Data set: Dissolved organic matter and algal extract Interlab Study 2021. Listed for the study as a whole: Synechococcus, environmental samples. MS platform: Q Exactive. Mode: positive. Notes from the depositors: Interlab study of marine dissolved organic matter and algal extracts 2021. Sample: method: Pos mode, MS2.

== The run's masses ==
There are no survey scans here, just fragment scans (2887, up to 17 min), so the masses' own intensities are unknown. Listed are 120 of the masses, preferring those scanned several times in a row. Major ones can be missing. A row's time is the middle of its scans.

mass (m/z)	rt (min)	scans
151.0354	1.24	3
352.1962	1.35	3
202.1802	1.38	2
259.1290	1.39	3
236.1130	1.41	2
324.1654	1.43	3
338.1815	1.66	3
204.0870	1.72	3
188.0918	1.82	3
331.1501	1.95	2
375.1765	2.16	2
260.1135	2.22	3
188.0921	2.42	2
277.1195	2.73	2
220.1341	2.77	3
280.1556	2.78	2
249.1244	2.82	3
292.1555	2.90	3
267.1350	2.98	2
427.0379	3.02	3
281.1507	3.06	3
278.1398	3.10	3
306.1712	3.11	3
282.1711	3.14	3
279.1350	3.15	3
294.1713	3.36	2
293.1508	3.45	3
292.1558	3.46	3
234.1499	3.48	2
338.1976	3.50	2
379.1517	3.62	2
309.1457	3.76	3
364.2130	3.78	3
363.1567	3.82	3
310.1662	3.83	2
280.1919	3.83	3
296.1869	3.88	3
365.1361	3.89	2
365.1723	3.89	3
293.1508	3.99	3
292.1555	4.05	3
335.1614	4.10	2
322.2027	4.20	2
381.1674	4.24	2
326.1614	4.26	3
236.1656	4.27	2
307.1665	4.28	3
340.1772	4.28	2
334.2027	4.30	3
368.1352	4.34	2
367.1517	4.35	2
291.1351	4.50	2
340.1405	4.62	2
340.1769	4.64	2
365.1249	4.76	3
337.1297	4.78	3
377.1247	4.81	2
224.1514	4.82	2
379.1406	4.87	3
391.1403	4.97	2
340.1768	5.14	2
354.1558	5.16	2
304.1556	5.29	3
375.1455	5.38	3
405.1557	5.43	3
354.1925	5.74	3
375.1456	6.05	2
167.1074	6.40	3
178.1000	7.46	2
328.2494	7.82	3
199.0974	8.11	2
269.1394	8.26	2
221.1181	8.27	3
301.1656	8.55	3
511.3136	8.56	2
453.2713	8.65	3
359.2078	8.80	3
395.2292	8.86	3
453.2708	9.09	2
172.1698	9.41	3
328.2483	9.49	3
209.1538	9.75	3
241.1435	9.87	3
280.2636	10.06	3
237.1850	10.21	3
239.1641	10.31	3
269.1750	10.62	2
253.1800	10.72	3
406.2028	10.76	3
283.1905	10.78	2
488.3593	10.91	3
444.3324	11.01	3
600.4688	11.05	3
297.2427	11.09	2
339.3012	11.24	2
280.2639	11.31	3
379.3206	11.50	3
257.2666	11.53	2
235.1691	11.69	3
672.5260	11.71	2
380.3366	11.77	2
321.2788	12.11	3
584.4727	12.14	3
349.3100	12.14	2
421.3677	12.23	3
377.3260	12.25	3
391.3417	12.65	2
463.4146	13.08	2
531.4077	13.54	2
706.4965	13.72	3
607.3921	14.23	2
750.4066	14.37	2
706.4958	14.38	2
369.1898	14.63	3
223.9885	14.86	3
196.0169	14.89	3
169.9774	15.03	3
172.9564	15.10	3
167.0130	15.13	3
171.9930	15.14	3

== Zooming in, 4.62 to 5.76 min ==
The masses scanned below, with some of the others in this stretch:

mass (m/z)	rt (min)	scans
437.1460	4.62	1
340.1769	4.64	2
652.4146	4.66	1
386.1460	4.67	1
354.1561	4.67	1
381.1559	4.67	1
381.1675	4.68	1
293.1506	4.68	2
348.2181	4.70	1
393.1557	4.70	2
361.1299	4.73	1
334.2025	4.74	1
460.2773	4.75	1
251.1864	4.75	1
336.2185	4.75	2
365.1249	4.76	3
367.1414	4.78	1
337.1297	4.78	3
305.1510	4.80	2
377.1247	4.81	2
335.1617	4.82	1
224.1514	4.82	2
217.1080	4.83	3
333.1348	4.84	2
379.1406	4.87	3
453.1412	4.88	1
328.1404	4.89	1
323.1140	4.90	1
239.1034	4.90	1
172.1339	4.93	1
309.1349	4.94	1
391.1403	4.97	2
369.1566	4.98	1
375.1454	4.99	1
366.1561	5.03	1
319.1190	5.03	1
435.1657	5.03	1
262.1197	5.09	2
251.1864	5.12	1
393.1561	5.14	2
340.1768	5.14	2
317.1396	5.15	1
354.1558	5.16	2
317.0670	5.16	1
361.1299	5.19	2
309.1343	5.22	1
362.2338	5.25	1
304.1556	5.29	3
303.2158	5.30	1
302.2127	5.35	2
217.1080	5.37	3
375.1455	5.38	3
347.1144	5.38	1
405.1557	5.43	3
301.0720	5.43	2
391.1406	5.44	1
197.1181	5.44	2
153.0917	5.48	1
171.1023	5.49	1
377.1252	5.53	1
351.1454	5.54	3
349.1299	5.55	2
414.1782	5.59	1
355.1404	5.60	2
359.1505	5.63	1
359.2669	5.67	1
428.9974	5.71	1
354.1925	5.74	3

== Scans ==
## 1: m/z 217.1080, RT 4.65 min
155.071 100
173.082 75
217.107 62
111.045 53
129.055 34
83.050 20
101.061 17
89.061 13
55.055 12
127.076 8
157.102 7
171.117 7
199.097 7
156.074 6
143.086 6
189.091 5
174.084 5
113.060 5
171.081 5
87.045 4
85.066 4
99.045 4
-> Tentatively Lactone G (AA-DEG), O=C1CCCCC(=O)OCCOCCO1 or a related isomer (C10H16O5, [M+H]+). Estimated probability 0.61.
Peak assignments:
- 217.107: C10H17O5+ precursor
- 199.097: C10H15O4+ (H2O lost)
- 173.082: C8H13O4+ (C2H4O lost)
- 155.071: C8H11O3+ (C2H6O2 lost)
- 129.055: C6H9O3+ (C4H8O2 lost)
- 127.076: C7H11O2+ (C3H6O3 lost)
- 113.060: C6H9O2+ (C4H8O3 lost)
- 111.045: C6H7O2+ (C4H10O3 lost)
- 101.061: C5H9O2+ (C5H8O3 lost)
- 89.061: C4H9O2+ (C6H8O3 lost)
- 87.045: C4H7O2+ (C6H10O3 lost)
- 83.050: C5H7O+ (C5H10O4 lost)
- 55.055: C4H7+ (C6H10O5 lost)
Chance of each structure for C10H16O5 [M+H]+:
- Lactone G (AA-DEG), O=C1CCCCC(=O)OCCOCCO1 36%
- not listed 64%

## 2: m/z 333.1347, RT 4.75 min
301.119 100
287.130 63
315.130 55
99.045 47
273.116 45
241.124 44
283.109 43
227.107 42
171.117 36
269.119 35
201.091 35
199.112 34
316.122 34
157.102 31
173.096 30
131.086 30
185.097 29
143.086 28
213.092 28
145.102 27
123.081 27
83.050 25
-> Neutral losses: CH2O2 to 287.130, CH2O2 + H2O to 269.119, C5H8O4 to 201.091, C6H8O6 to 157.102.

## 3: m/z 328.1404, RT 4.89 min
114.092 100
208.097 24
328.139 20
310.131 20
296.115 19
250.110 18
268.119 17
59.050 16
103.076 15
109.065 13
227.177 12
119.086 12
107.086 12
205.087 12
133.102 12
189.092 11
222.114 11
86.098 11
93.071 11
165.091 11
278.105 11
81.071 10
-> Ion formula probably C15H22NO7+. Estimated probability 0.86.
Peak assignments:
- 328.139: C15H22NO7+ precursor
- 310.131: C15H20NO6+ (H2O lost)
- 296.115: C14H18NO6+ (CH4O lost)
- 278.105: C14H16NO5+
- 268.119: C13H18NO5+ (C2H4O2 lost)
- 250.110: C13H16NO4+ (C2H6O3 lost)
- 222.114: C12H16NO3+ (C3H6O4 lost)
- 208.097: C11H14NO3+ (C4H8O4 lost)
- 205.087: C12H13O3+ (C3H9NO4 lost)
- 189.092: C12H13O2+ (C3H9NO5 lost)
- 165.091: C10H13O2+ (C5H9NO5 lost)
- 119.086: C9H11+
- 114.092: C6H12NO+
- 109.065: C7H9O+
- 107.086: C8H11+
- 103.076: C5H11O2+
- 93.071: C7H9+
- 86.098: C5H12N+
- 81.071: C6H9+
- 59.050: C3H7O+

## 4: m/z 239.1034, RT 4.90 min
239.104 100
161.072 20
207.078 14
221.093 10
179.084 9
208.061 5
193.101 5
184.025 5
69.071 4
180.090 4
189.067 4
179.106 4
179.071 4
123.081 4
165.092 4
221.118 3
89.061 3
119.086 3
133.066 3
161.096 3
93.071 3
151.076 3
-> C11H15N2O4+; most likely C11H14N2O4 as [M+H]+. No structure assigned. Estimated probability 0.89.
Peak assignments:
- 239.104: C11H15N2O4+ precursor
- 221.093: C11H13N2O3+ (H2O lost)
- 208.061: C10H10NO4+ (CH5N lost)
- 207.078: C10H11N2O3+ (CH4O lost)
- 189.067: C10H9N2O2+
- 179.084: C9H11N2O2+ (C2H4O2 lost)
- 179.071: C10H11O3+ (CH4N2O lost)
- 165.092: C10H13O2+ (CH2N2O2 lost)
- 161.072: C9H9N2O+ (C2H6O3 lost)
- 151.076: C9H11O2+ (C2H4N2O2 lost)
- 133.066: C9H9O+ (C2H6N2O3 lost)
- 119.086: C9H11+ (C2H4N2O4 lost)
- 93.071: C7H9+ (C4H6N2O4 lost)
- 89.061: C4H9O2+ (C7H6N2O2 lost)
- 69.071: C5H9+ (C6H6N2O4 lost)
Chance of each structure for C11H14N2O4 [M+H]+:
- 3-[5-(3-methoxy-3-oxopropyl)pyrazin-2-yl]propanoic acid, COC(=O)CCc1cnc(CCC(=O)O)cn1 27%
- not listed 73%

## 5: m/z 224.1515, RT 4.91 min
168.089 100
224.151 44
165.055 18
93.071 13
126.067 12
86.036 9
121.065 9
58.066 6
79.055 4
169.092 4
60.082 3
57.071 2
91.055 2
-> C10H18N5O+; most likely C10H17N5O as [M+H]+. No structure assigned. Estimated probability 0.92. Class: Triazines.
Peak assignments:
- 224.151: C10H18N5O+ precursor
- 168.089: C6H10N5O+ (C4H8 lost)
- 126.067: C5H8N3O+ (C5H10N2 lost)
- 93.071: C7H9+ (C3H9N5O lost)
- 79.055: C6H7+ (C4H11N5O lost)
- 58.066: C3H8N+ (C7H10N4O lost)
Chance of each structure for C10H17N5O [M+H]+:
- CC(C)(C)Nc1nc(NC2CC2)nc(=O)[nH]1 49%
- C=CCOc1nc(N)nc(NC(C)(C)C)n1 (in silico) 4%
- not listed 47%

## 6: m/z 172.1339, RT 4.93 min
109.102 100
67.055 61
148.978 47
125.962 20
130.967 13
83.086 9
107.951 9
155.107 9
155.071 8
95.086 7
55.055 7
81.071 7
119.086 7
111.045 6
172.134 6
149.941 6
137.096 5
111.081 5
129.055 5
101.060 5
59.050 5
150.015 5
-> C9H18NO2+; most likely C9H14O2 as [M+NH4]+. No structure assigned. Estimated probability 0.88.
Peak assignments:
- 172.134: C9H18NO2+ precursor
- 155.107: C9H15O2+ (NH3 lost)
- 119.086: C9H11+ (2 H2O + NH3 lost)
- 111.081: C7H11O+ (C2H7NO lost)
- 109.102: C8H13+ (CH5NO2 lost)
- 101.060: C5H9O2+ (C4H9N lost)
- 95.086: C7H11+ (C2H7NO2 lost)
- 83.086: C6H11+ (C3H7NO2 lost)
- 81.071: C6H9+ (C3H9NO2 lost)
- 67.055: C5H7+ (C4H11NO2 lost)
- 59.050: C3H7O+ (C6H11NO lost)
- 55.055: C4H7+ (C5H11NO2 lost)

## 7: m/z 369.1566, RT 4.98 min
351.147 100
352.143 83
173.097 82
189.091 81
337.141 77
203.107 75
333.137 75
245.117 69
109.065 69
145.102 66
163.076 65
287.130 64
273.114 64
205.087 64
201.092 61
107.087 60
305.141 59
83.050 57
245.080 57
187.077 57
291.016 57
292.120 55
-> Ion formula probably C18H25O8+. Another ion of the same compound would help confirm this. Estimated probability 0.78.
Peak assignments:
- 351.147: C18H23O7+ (H2O lost)
- 333.137: C18H21O6+ (2 H2O lost)
- 305.141: C17H21O5+ (CH2O2 + H2O lost)
- 287.130: C17H19O4+
- 273.114: C16H17O4+
- 245.117: C15H17O3+ (C3H8O5 lost)
- 205.087: C12H13O3+ (C6H12O5 lost)
- 203.107: C13H15O2+ (C5H10O6 lost)
- 201.092: C13H13O2+ (C5H12O6 lost)
- 189.091: C12H13O2+ (C6H12O6 lost)
- 187.077: C12H11O2+ (C6H14O6 lost)
- 173.097: C12H13O+ (C6H12O7 lost)
- 163.076: C10H11O2+
- 145.102: C11H13+
- 109.065: C7H9O+
- 107.087: C8H11+
- 83.050: C5H7O+

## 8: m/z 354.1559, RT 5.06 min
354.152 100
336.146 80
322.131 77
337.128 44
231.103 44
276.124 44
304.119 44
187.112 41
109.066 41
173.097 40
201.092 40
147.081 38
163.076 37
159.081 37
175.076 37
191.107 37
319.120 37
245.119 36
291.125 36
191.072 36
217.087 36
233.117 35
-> The ion is C17H24NO7+. Estimated probability 1.00.
Peak assignments:
- 354.152: C17H24NO7+ precursor
- 337.128: C17H21O7+ (NH3 lost)
- 336.146: C17H22NO6+ (H2O lost)
- 322.131: C16H20NO6+ (CH4O lost)
- 319.120: C17H19O6+ (H2O + NH3 lost)
- 304.119: C16H18NO5+
- 291.125: C16H19O5+ (CH5NO2 lost)
- 276.124: C15H18NO4+ (C2H6O3 lost)
- 245.119: C15H17O3+ (C2H7NO4 lost)
- 233.117: C14H17O3+ (C3H7NO4 lost)
- 231.103: C14H15O3+ (C3H9NO4 lost)
- 217.087: C13H13O3+ (C4H11NO4 lost)
- 201.092: C13H13O2+ (C4H11NO5 lost)
- 191.107: C12H15O2+ (C5H9NO5 lost)
- 191.072: C11H11O3+ (C6H13NO4 lost)
- 187.112: C13H15O+ (C4H9NO6 lost)
- 175.076: C11H11O2+ (C6H13NO5 lost)
- 173.097: C12H13O+ (C5H11NO6 lost)
- 163.076: C10H11O2+ (C7H13NO5 lost)
- 159.081: C11H11O+ (C6H13NO6 lost)
- 147.081: C10H11O+
- 109.066: C7H9O+

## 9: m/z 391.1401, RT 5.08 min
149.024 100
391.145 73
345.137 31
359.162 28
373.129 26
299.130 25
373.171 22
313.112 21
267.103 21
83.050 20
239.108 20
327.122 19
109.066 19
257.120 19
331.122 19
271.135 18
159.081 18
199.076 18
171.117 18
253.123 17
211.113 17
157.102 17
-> C20H23O8+; most likely C20H22O8 as [M+H]+. No structure assigned. A better scan would help confirm this. Estimated probability 0.77.
Peak assignments:
- 391.145: C20H23O8+ precursor
- 373.129: C20H21O7+ (H2O lost)
- 345.137: C19H21O6+ (CH2O2 lost)
- 331.122: C18H19O6+ (C2H4O2 lost)
- 327.122: C19H19O5+ (CH2O2 + H2O lost)
- 313.112: C18H17O5+ (C2H6O3 lost)
- 299.130: C18H19O4+ (C2H4O4 lost)
- 271.135: C17H19O3+ (C3H4O5 lost)
- 267.103: C17H15O3+ (C3H8O5 lost)
- 257.120: C16H17O3+ (C4H6O5 lost)
- 253.123: C17H17O2+ (C3H6O6 lost)
- 239.108: C16H15O2+ (C4H8O6 lost)
- 211.113: C15H15O+ (C5H8O7 lost)
- 199.076: C13H11O2+ (C7H12O6 lost)
- 171.117: C13H15+
- 159.081: C11H11O+
- 157.102: C12H13+
- 149.024: C8H5O3+
- 109.066: C7H9O+
- 83.050: C5H7O+

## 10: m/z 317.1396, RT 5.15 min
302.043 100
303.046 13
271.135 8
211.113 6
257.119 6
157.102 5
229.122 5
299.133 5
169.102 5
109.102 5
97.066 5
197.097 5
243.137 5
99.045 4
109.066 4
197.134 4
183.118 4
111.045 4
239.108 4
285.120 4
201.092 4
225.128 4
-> The ion is C18H21O5+. A better scan would help confirm this.

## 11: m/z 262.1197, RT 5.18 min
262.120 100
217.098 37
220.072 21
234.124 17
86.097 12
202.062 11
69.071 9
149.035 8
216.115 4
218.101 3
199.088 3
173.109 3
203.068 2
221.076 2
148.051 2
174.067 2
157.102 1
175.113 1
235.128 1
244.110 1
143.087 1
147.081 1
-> [M+H]+, C13H15N3O3, O=C1NC(c2ncccc2C(=O)O)=NC1(C)C(C)C, Imazapyr [level 2] A positional isomer or stereoisomer could give the same spectrum.
Peak assignments:
- 262.120: C13H16N3O3+ precursor
- 244.110: C13H14N3O2+ (H2O lost)
- 234.124: C12H16N3O2+ (CO lost)
- 220.072: C10H10N3O3+ (C3H6 lost)
- 217.098: C12H13N2O2+ (CH3NO lost)
- 216.115: C12H14N3O+ (CH2O2 lost)
- 202.062: C10H8N3O2+ (C3H8O lost)
- 199.088: C12H11N2O+ (CH5NO2 lost)
- 174.067: C9H8N3O+ (C4H8O2 lost)
- 173.109: C11H13N2+ (C2H3NO3 lost)
- 149.035: C7H5N2O2+ (C6H11NO lost)
- 148.051: C7H6N3O+ (C6H10O2 lost)
- 86.097: C5H12N+ (C8H4N2O3 lost)
- 69.071: C5H9+ (C8H7N3O3 lost)

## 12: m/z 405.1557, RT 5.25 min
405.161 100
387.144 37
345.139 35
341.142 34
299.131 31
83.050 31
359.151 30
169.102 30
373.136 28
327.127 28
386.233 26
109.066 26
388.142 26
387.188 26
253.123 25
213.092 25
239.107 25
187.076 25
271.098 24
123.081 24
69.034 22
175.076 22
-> Ion formula probably C21H25O8+. Estimated probability 0.81.
Peak assignments:
- 405.161: C21H25O8+ precursor
- 387.144: C21H23O7+ (H2O lost)
- 359.151: C20H23O6+ (CH2O2 lost)
- 345.139: C19H21O6+ (C2H4O2 lost)
- 341.142: C20H21O5+ (CH2O2 + H2O lost)
- 327.127: C19H19O5+ (C2H6O3 lost)
- 299.131: C18H19O4+ (C3H6O4 lost)
- 271.098: C16H15O4+ (C5H10O4 lost)
- 253.123: C17H17O2+ (C4H8O6 lost)
- 239.107: C16H15O2+ (C5H10O6 lost)
- 213.092: C14H13O2+ (C7H12O6 lost)
- 187.076: C12H11O2+
- 175.076: C11H11O2+
- 169.102: C13H13+
- 109.066: C7H9O+
- 83.050: C5H7O+
- 69.034: C4H5O+

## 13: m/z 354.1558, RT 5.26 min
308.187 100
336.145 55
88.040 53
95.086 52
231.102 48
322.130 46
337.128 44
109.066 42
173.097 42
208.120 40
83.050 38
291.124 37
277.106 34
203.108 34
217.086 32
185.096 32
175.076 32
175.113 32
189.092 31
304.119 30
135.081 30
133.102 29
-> Ion formula probably C17H24NO7+. Estimated probability 0.55.
Peak assignments:
- 337.128: C17H21O7+ (NH3 lost)
- 336.145: C17H22NO6+ (H2O lost)
- 322.130: C16H20NO6+ (CH4O lost)
- 304.119: C16H18NO5+
- 291.124: C16H19O5+ (CH5NO2 lost)
- 277.106: C15H17O5+ (C2H7NO2 lost)
- 231.102: C14H15O3+ (C3H9NO4 lost)
- 217.086: C13H13O3+ (C4H11NO4 lost)
- 208.120: C8H18NO5+ (C9H6O2 lost)
- 203.108: C13H15O2+ (C4H9NO5 lost)
- 189.092: C12H13O2+ (C5H11NO5 lost)
- 185.096: C13H13O+ (C4H11NO6 lost)
- 175.113: C12H15O+ (C5H9NO6 lost)
- 175.076: C11H11O2+ (C6H13NO5 lost)
- 173.097: C12H13O+ (C5H11NO6 lost)
- 135.081: C9H11O+
- 109.066: C7H9O+
- 95.086: C7H11+
- 88.040: C3H6NO2+
- 83.050: C5H7O+

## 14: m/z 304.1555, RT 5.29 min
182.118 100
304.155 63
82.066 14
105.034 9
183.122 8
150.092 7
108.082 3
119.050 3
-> Level 2: Cocaine | C17H21NO4 | [M+H]+ | COC(=O)C1C(OC(=O)c2ccccc2)CC2CCC1N2C Isomers are not excluded. (Benzene and substituted derivatives).
Peak assignments:
- 304.155: C17H22NO4+ precursor
- 182.118: C10H16NO2+ (piece *C1CC2CCC(C1C(=O)OC)N2C)
- 150.092: C9H12NO+ (C8H10O3 lost)
- 119.050: C8H7O+ (C9H15NO3 lost)
- 108.082: C7H10N+ (C10H12O4 lost)
- 105.034: C7H5O+ benzoyl
- 82.066: C5H8N+

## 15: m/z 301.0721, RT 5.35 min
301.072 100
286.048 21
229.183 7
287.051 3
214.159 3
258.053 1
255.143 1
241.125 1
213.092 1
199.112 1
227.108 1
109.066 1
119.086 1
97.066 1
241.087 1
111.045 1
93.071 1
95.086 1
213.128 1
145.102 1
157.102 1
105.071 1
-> The ion is C16H13O6+. Estimated probability 0.99.

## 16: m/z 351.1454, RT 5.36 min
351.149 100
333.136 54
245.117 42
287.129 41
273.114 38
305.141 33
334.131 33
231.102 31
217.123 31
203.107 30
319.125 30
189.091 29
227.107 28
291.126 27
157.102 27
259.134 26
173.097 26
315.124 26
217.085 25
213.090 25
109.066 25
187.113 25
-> C18H23O7+; most likely C18H22O7 as [M+H]+. No structure assigned. Estimated probability 0.91.
Peak assignments:
- 351.149: C18H23O7+ precursor
- 333.136: C18H21O6+ (H2O lost)
- 315.124: C18H19O5+ (2 H2O lost)
- 305.141: C17H21O5+ (CH2O2 lost)
- 291.126: C16H19O5+ (C2H4O2 lost)
- 287.129: C17H19O4+ (CH2O2 + H2O lost)
- 273.114: C16H17O4+ (C2H6O3 lost)
- 259.134: C16H19O3+ (C2H4O4 lost)
- 245.117: C15H17O3+ (C3H6O4 lost)
- 231.102: C14H15O3+ (C4H8O4 lost)
- 227.107: C15H15O2+ (C3H8O5 lost)
- 217.123: C14H17O2+ (C4H6O5 lost)
- 217.085: C13H13O3+ (C5H10O4 lost)
- 213.090: C14H13O2+ (C4H10O5 lost)
- 203.107: C13H15O2+ (C5H8O5 lost)
- 189.091: C12H13O2+ (C6H10O5 lost)
- 187.113: C13H15O+ (C5H8O6 lost)
- 173.097: C12H13O+ (C6H10O6 lost)
- 157.102: C12H13+ (C6H10O7 lost)
- 109.066: C7H9O+
Chance of each structure for C18H22O7 [M+H]+:
- CCc1oc(=O)cc2c1CC1OC(=O)C3(C)C(O)C(O)C(O)C2(C)C13 6%
- CC1C(=O)OC2CC34C5CC(C(C)(C)C)C3C(=O)OC4(C(=O)O5)C21O 6%
- not listed 88%

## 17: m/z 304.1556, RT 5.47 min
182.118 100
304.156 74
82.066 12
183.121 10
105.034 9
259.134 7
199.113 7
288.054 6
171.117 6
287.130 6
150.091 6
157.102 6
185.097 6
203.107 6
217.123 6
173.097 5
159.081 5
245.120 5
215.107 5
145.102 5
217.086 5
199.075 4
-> C17H22NO4+; most likely C17H21NO4 as [M+H]+. No structure assigned. Estimated probability 0.97. Class: Benzene and substituted derivatives.
Peak assignments:
- 304.156: C17H22NO4+ precursor
- 287.130: C17H19O4+ (NH3 lost)
- 259.134: C16H19O3+ (CH3NO lost)
- 245.120: C15H17O3+ (C2H5NO lost)
- 217.123: C14H17O2+ (C3H5NO2 lost)
- 217.086: C13H13O3+ (C4H9NO lost)
- 215.107: C14H15O2+ (C3H7NO2 lost)
- 203.107: C13H15O2+ (C4H7NO2 lost)
- 199.113: C14H15O+ (C3H7NO3 lost)
- 199.075: C13H11O2+ (C4H11NO2 lost)
- 185.097: C13H13O+ (C4H9NO3 lost)
- 182.118: C10H16NO2+ (C7H6O2 lost)
- 173.097: C12H13O+ (C5H9NO3 lost)
- 171.117: C13H15+ (C4H7NO4 lost)
- 159.081: C11H11O+ (C6H11NO3 lost)
- 157.102: C12H13+ (C5H9NO4 lost)
- 150.091: C9H12NO+ (C8H10O3 lost)
- 145.102: C11H13+ (C6H9NO4 lost)
- 105.034: C7H5O+ (C10H17NO3 lost)
- 82.066: C5H8N+

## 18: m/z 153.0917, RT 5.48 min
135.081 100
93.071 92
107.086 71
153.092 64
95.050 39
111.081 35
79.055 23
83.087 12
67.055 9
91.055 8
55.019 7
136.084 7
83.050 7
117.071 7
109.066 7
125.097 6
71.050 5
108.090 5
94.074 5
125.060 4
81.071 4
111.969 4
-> The ion is C9H13O2+. Estimated probability 1.00.
Peak assignments:
- 153.092: C9H13O2+ precursor
- 135.081: C9H11O+ (H2O lost)
- 125.097: C8H13O+ (CO lost)
- 125.060: C7H9O2+ (C2H4 lost)
- 117.071: C9H9+ (2 H2O lost)
- 111.081: C7H11O+ (C2H2O lost)
- 109.066: C7H9O+ (C2H4O lost)
- 107.086: C8H11+ (CH2O2 lost)
- 95.050: C6H7O+ (C3H6O lost)
- 93.071: C7H9+ (C2H4O2 lost)
- 91.055: C7H7+ (C2H6O2 lost)
- 83.087: C6H11+ (C3H2O2 lost)
- 83.050: C5H7O+ (C4H6O lost)
- 81.071: C6H9+ (C3H4O2 lost)
- 79.055: C6H7+ (C3H6O2 lost)
- 71.050: C4H7O+ (C5H6O lost)
- 67.055: C5H7+ (C4H6O2 lost)
- 55.019: C3H3O+ (C6H10O lost)

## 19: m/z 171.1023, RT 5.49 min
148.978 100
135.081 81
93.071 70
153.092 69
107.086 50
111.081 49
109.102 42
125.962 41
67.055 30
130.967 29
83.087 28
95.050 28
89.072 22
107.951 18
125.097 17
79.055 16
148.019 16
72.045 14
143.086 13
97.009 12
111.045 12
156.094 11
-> C9H15O3+; most likely C9H14O3 as [M+H]+. No structure assigned. Estimated probability 0.94.
Peak assignments:
- 153.092: C9H13O2+ (H2O lost)
- 135.081: C9H11O+ (2 H2O lost)
- 125.097: C8H13O+ (CH2O2 lost)
- 111.081: C7H11O+ (C2H4O2 lost)
- 111.045: C6H7O2+ (C3H8O lost)
- 109.102: C8H13+ (CH2O3 lost)
- 107.086: C8H11+ (CH2O2 + H2O lost)
- 95.050: C6H7O+ (C3H8O2 lost)
- 93.071: C7H9+ (C2H6O3 lost)
- 83.087: C6H11+ (C3H4O3 lost)
- 79.055: C6H7+ (C3H8O3 lost)
- 67.055: C5H7+ (C4H8O3 lost)

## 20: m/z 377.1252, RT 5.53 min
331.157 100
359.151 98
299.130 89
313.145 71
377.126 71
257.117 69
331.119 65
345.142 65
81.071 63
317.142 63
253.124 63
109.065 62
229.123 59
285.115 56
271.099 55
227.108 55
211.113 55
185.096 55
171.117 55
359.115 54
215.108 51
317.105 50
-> Ion formula probably C19H21O8+. Estimated probability 0.54.
Peak assignments:
- 377.126: C19H21O8+ precursor
- 359.115: C19H19O7+ (H2O lost)
- 331.119: C18H19O6+ (CH2O2 lost)
- 317.105: C17H17O6+ (C2H4O2 lost)
- 299.130: C18H19O4+ (CH2O4 lost)
- 285.115: C17H17O4+ (C2H4O4 lost)
- 271.099: C16H15O4+ (C3H6O4 lost)
- 257.117: C16H17O3+ (C3H4O5 lost)
- 253.124: C17H17O2+ (C2H4O6 lost)
- 229.123: C15H17O2+ (C4H4O6 lost)
- 227.108: C15H15O2+ (C4H6O6 lost)
- 215.108: C14H15O2+ (C5H6O6 lost)
- 211.113: C15H15O+ (C4H6O7 lost)
- 185.096: C13H13O+ (C6H8O7 lost)
- 171.117: C13H15+
- 109.065: C7H9O+
- 81.071: C6H9+

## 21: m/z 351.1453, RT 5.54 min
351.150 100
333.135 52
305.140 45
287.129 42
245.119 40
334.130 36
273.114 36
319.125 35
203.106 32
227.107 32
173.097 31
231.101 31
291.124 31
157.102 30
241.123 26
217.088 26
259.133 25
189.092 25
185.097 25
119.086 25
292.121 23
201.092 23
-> C18H23O7+; most likely C18H22O7 as [M+H]+. No structure assigned. Estimated probability 0.91.
Peak assignments:
- 333.135: C18H21O6+ (H2O lost)
- 305.140: C17H21O5+ (CH2O2 lost)
- 291.124: C16H19O5+ (C2H4O2 lost)
- 287.129: C17H19O4+ (CH2O2 + H2O lost)
- 273.114: C16H17O4+ (C2H6O3 lost)
- 259.133: C16H19O3+ (C2H4O4 lost)
- 245.119: C15H17O3+ (C3H6O4 lost)
- 241.123: C16H17O2+ (C2H6O5 lost)
- 231.101: C14H15O3+ (C4H8O4 lost)
- 227.107: C15H15O2+ (C3H8O5 lost)
- 217.088: C13H13O3+ (C5H10O4 lost)
- 203.106: C13H15O2+ (C5H8O5 lost)
- 201.092: C13H13O2+ (C5H10O5 lost)
- 189.092: C12H13O2+ (C6H10O5 lost)
- 185.097: C13H13O+ (C5H10O6 lost)
- 173.097: C12H13O+ (C6H10O6 lost)
- 157.102: C12H13+ (C6H10O7 lost)
- 119.086: C9H11+
Chance of each structure for C18H22O7 [M+H]+:
- CCc1oc(=O)cc2c1CC1OC(=O)C3(C)C(O)C(O)C(O)C2(C)C13 6%
- CC1C(=O)OC2CC34C5CC(C(C)(C)C)C3C(=O)OC4(C(=O)O5)C21O 6%
- not listed 88%

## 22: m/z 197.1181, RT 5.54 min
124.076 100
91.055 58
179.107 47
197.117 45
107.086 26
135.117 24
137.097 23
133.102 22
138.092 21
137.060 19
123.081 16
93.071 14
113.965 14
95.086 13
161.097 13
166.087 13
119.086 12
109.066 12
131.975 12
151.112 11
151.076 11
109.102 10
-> The ion is C11H17O3+. Estimated probability 1.00.
Peak assignments:
- 197.117: C11H17O3+ precursor
- 179.107: C11H15O2+ (H2O lost)
- 161.097: C11H13O+ (2 H2O lost)
- 151.112: C10H15O+ (CH2O2 lost)
- 151.076: C9H11O2+ (C2H6O lost)
- 137.060: C8H9O2+ (C3H8O lost)
- 135.117: C10H15+ (CH2O3 lost)
- 119.086: C9H11+ (C2H6O3 lost)
- 109.102: C8H13+ (C3H4O3 lost)
- 109.066: C7H9O+ (C4H8O2 lost)
- 107.086: C8H11+ (C3H6O3 lost)
- 95.086: C7H11+ (C4H6O3 lost)
- 93.071: C7H9+ (C4H8O3 lost)
- 91.055: C7H7+ (C4H10O3 lost)

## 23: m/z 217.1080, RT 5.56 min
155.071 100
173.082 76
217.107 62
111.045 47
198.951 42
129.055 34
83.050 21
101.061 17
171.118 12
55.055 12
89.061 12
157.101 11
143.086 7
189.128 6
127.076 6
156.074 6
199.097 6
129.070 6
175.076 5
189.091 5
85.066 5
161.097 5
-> [M+H]+ of C10H16O5; best candidate, uncertain: Lactone G (AA-DEG), O=C1CCCCC(=O)OCCOCCO1. Estimated probability 0.50.
Peak assignments:
- 217.107: C10H17O5+ precursor
- 199.097: C10H15O4+ (H2O lost)
- 173.082: C8H13O4+ (C2H4O lost)
- 155.071: C8H11O3+ (C2H6O2 lost)
- 129.055: C6H9O3+ (C4H8O2 lost)
- 127.076: C7H11O2+ (C3H6O3 lost)
- 111.045: C6H7O2+ (C4H10O3 lost)
- 101.061: C5H9O2+ (C5H8O3 lost)
- 89.061: C4H9O2+ (C6H8O3 lost)
- 85.066: C5H9O+ (C5H8O4 lost)
- 83.050: C5H7O+ (C5H10O4 lost)
- 55.055: C4H7+ (C6H10O5 lost)
Chance of each structure for C10H16O5 [M+H]+:
- Lactone G (AA-DEG), O=C1CCCCC(=O)OCCOCCO1 50%
- not listed 50%

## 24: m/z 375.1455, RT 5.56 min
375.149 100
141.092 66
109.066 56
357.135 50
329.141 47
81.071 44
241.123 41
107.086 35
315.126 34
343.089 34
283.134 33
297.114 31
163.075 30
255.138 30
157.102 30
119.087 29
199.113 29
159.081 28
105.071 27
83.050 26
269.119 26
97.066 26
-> C20H23O7+; most likely C20H22O7 as [M+H]+. No structure assigned. Estimated probability 0.86.
Peak assignments:
- 375.149: C20H23O7+ precursor
- 357.135: C20H21O6+ (H2O lost)
- 329.141: C19H21O5+ (CH2O2 lost)
- 315.126: C18H19O5+ (C2H4O2 lost)
- 297.114: C18H17O4+ (C2H6O3 lost)
- 283.134: C18H19O3+ (C2H4O4 lost)
- 269.119: C17H17O3+ (C3H6O4 lost)
- 255.138: C17H19O2+ (C3H4O5 lost)
- 241.123: C16H17O2+ (C4H6O5 lost)
- 199.113: C14H15O+ (C6H8O6 lost)
- 163.075: C10H11O2+
- 159.081: C11H11O+
- 157.102: C12H13+
- 141.092: C8H13O2+
- 119.087: C9H11+
- 109.066: C7H9O+
- 107.086: C8H11+
- 105.071: C8H9+
- 97.066: C6H9O+
- 83.050: C5H7O+
- 81.071: C6H9+

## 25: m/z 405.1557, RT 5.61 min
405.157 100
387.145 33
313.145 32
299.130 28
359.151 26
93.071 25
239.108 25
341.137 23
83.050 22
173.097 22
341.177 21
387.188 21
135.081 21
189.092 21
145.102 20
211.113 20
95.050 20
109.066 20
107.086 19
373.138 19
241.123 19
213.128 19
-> Ion formula probably C21H25O8+. Estimated probability 0.80.
Peak assignments:
- 405.157: C21H25O8+ precursor
- 387.145: C21H23O7+ (H2O lost)
- 359.151: C20H23O6+ (CH2O2 lost)
- 341.137: C20H21O5+ (CH2O2 + H2O lost)
- 313.145: C19H21O4+ (C2H4O4 lost)
- 299.130: C18H19O4+ (C3H6O4 lost)
- 241.123: C16H17O2+ (C5H8O6 lost)
- 239.108: C16H15O2+ (C5H10O6 lost)
- 213.128: C15H17O+ (C6H8O7 lost)
- 211.113: C15H15O+ (C6H10O7 lost)
- 189.092: C12H13O2+
- 173.097: C12H13O+
- 145.102: C11H13+
- 135.081: C9H11O+
- 109.066: C7H9O+
- 107.086: C8H11+
- 95.050: C6H7O+
- 93.071: C7H9+
- 83.050: C5H7O+

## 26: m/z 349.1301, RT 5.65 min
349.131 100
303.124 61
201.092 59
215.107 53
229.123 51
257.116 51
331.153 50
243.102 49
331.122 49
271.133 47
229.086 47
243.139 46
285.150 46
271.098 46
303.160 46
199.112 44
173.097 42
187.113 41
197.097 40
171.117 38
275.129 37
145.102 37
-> C18H21O7+; most likely C18H20O7 as [M+H]+. No structure assigned. Estimated probability 0.84.
Peak assignments:
- 349.131: C18H21O7+ precursor
- 331.122: C18H19O6+ (H2O lost)
- 303.124: C17H19O5+ (CH2O2 lost)
- 275.129: C16H19O4+ (C2H2O3 lost)
- 271.133: C17H19O3+ (CH2O4 lost)
- 271.098: C16H15O4+ (C2H6O3 lost)
- 257.116: C16H17O3+ (C2H4O4 lost)
- 243.139: C16H19O2+ (C2H2O5 lost)
- 243.102: C15H15O3+ (C3H6O4 lost)
- 229.123: C15H17O2+ (C3H4O5 lost)
- 229.086: C14H13O3+ (C4H8O4 lost)
- 215.107: C14H15O2+ (C4H6O5 lost)
- 201.092: C13H13O2+ (C5H8O5 lost)
- 199.112: C14H15O+ (C4H6O6 lost)
- 197.097: C14H13O+ (C4H8O6 lost)
- 187.113: C13H15O+ (C5H6O6 lost)
- 173.097: C12H13O+ (C6H8O6 lost)
- 171.117: C13H15+ (C5H6O7 lost)
- 145.102: C11H13+

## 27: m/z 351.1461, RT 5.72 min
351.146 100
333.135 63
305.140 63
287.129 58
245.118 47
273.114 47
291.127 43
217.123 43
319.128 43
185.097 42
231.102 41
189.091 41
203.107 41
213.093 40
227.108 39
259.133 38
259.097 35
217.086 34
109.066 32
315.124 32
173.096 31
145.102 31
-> C18H23O7+; most likely C18H22O7 as [M+H]+. No structure assigned. Estimated probability 0.83.
Peak assignments:
- 351.146: C18H23O7+ precursor
- 333.135: C18H21O6+ (H2O lost)
- 315.124: C18H19O5+ (2 H2O lost)
- 305.140: C17H21O5+ (CH2O2 lost)
- 291.127: C16H19O5+ (C2H4O2 lost)
- 287.129: C17H19O4+ (CH2O2 + H2O lost)
- 273.114: C16H17O4+ (C2H6O3 lost)
- 259.133: C16H19O3+ (C2H4O4 lost)
- 259.097: C15H15O4+ (C3H8O3 lost)
- 245.118: C15H17O3+ (C3H6O4 lost)
- 231.102: C14H15O3+ (C4H8O4 lost)
- 227.108: C15H15O2+ (C3H8O5 lost)
- 217.123: C14H17O2+ (C4H6O5 lost)
- 217.086: C13H13O3+ (C5H10O4 lost)
- 213.093: C14H13O2+ (C4H10O5 lost)
- 203.107: C13H15O2+ (C5H8O5 lost)
- 189.091: C12H13O2+ (C6H10O5 lost)
- 185.097: C13H13O+ (C5H10O6 lost)
- 173.096: C12H13O+ (C6H10O6 lost)
- 145.102: C11H13+
- 109.066: C7H9O+

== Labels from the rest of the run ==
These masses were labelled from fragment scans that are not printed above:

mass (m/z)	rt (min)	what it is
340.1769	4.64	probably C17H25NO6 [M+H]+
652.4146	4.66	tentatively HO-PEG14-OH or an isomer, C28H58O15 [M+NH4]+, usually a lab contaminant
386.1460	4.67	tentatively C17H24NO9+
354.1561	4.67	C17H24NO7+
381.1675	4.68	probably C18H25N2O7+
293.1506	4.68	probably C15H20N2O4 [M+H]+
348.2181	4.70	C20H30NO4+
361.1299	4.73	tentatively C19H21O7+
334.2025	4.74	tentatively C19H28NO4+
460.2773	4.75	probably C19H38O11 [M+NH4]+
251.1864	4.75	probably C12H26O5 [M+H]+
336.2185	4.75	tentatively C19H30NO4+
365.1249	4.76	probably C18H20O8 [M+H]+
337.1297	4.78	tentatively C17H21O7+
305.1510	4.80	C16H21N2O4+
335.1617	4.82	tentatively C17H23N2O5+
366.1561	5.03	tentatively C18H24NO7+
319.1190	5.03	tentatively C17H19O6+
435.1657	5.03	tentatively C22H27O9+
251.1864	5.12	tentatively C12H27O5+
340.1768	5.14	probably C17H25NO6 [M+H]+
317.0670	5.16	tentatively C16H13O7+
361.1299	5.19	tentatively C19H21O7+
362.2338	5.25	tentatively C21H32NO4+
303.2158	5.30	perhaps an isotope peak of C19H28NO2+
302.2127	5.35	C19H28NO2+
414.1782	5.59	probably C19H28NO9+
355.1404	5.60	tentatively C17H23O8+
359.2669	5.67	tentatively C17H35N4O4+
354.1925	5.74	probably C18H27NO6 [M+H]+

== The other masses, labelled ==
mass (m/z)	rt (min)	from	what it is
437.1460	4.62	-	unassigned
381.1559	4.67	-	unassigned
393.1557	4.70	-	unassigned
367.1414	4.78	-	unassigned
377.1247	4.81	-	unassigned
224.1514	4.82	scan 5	probably C10H17N5O [M+H]+
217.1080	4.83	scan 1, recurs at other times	tentatively Lactone G (AA-DEG) or an isomer, C10H16O5 [M+H]+, usually a lab contaminant (perhaps background, or a peak's tail)
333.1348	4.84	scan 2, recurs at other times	unassigned (perhaps background, or a peak's tail)
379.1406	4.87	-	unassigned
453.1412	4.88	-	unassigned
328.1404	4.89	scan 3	tentatively C15H22NO7+
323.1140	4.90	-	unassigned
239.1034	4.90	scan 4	probably C11H14N2O4 [M+H]+
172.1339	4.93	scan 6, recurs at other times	probably C9H14O2 [M+NH4]+ (perhaps background, or a peak's tail)
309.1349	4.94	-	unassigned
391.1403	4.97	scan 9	probably C20H22O8 [M+H]+
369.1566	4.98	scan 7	tentatively C18H25O8+
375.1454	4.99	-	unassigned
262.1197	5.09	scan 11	putatively Imazapyr, C13H15N3O3 [M+H]+
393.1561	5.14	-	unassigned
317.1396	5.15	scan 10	probably C18H21O5+
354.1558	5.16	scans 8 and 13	C17H24NO7+
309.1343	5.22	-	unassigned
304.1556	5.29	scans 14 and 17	putatively Cocaine, C17H21NO4 [M+H]+
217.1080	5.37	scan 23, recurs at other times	tentatively Lactone G (AA-DEG), C10H16O5 [M+H]+, usually a lab contaminant (perhaps background, or a peak's tail)
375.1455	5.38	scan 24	probably C20H22O7 [M+H]+
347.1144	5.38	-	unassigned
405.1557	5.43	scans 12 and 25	tentatively C21H25O8+
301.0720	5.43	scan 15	C16H13O6+
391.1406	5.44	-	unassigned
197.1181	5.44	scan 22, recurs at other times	C11H17O3+ (perhaps background, or a peak's tail)
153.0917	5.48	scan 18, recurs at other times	C9H13O2+ (perhaps background, or a peak's tail)
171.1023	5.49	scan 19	probably C9H14O3 [M+H]+
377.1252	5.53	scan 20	tentatively C19H21O8+
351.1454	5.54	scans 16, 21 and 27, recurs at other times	probably C18H22O7 [M+H]+ (perhaps background, or a peak's tail)
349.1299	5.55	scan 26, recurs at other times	probably C18H20O7 [M+H]+ (perhaps background, or a peak's tail)
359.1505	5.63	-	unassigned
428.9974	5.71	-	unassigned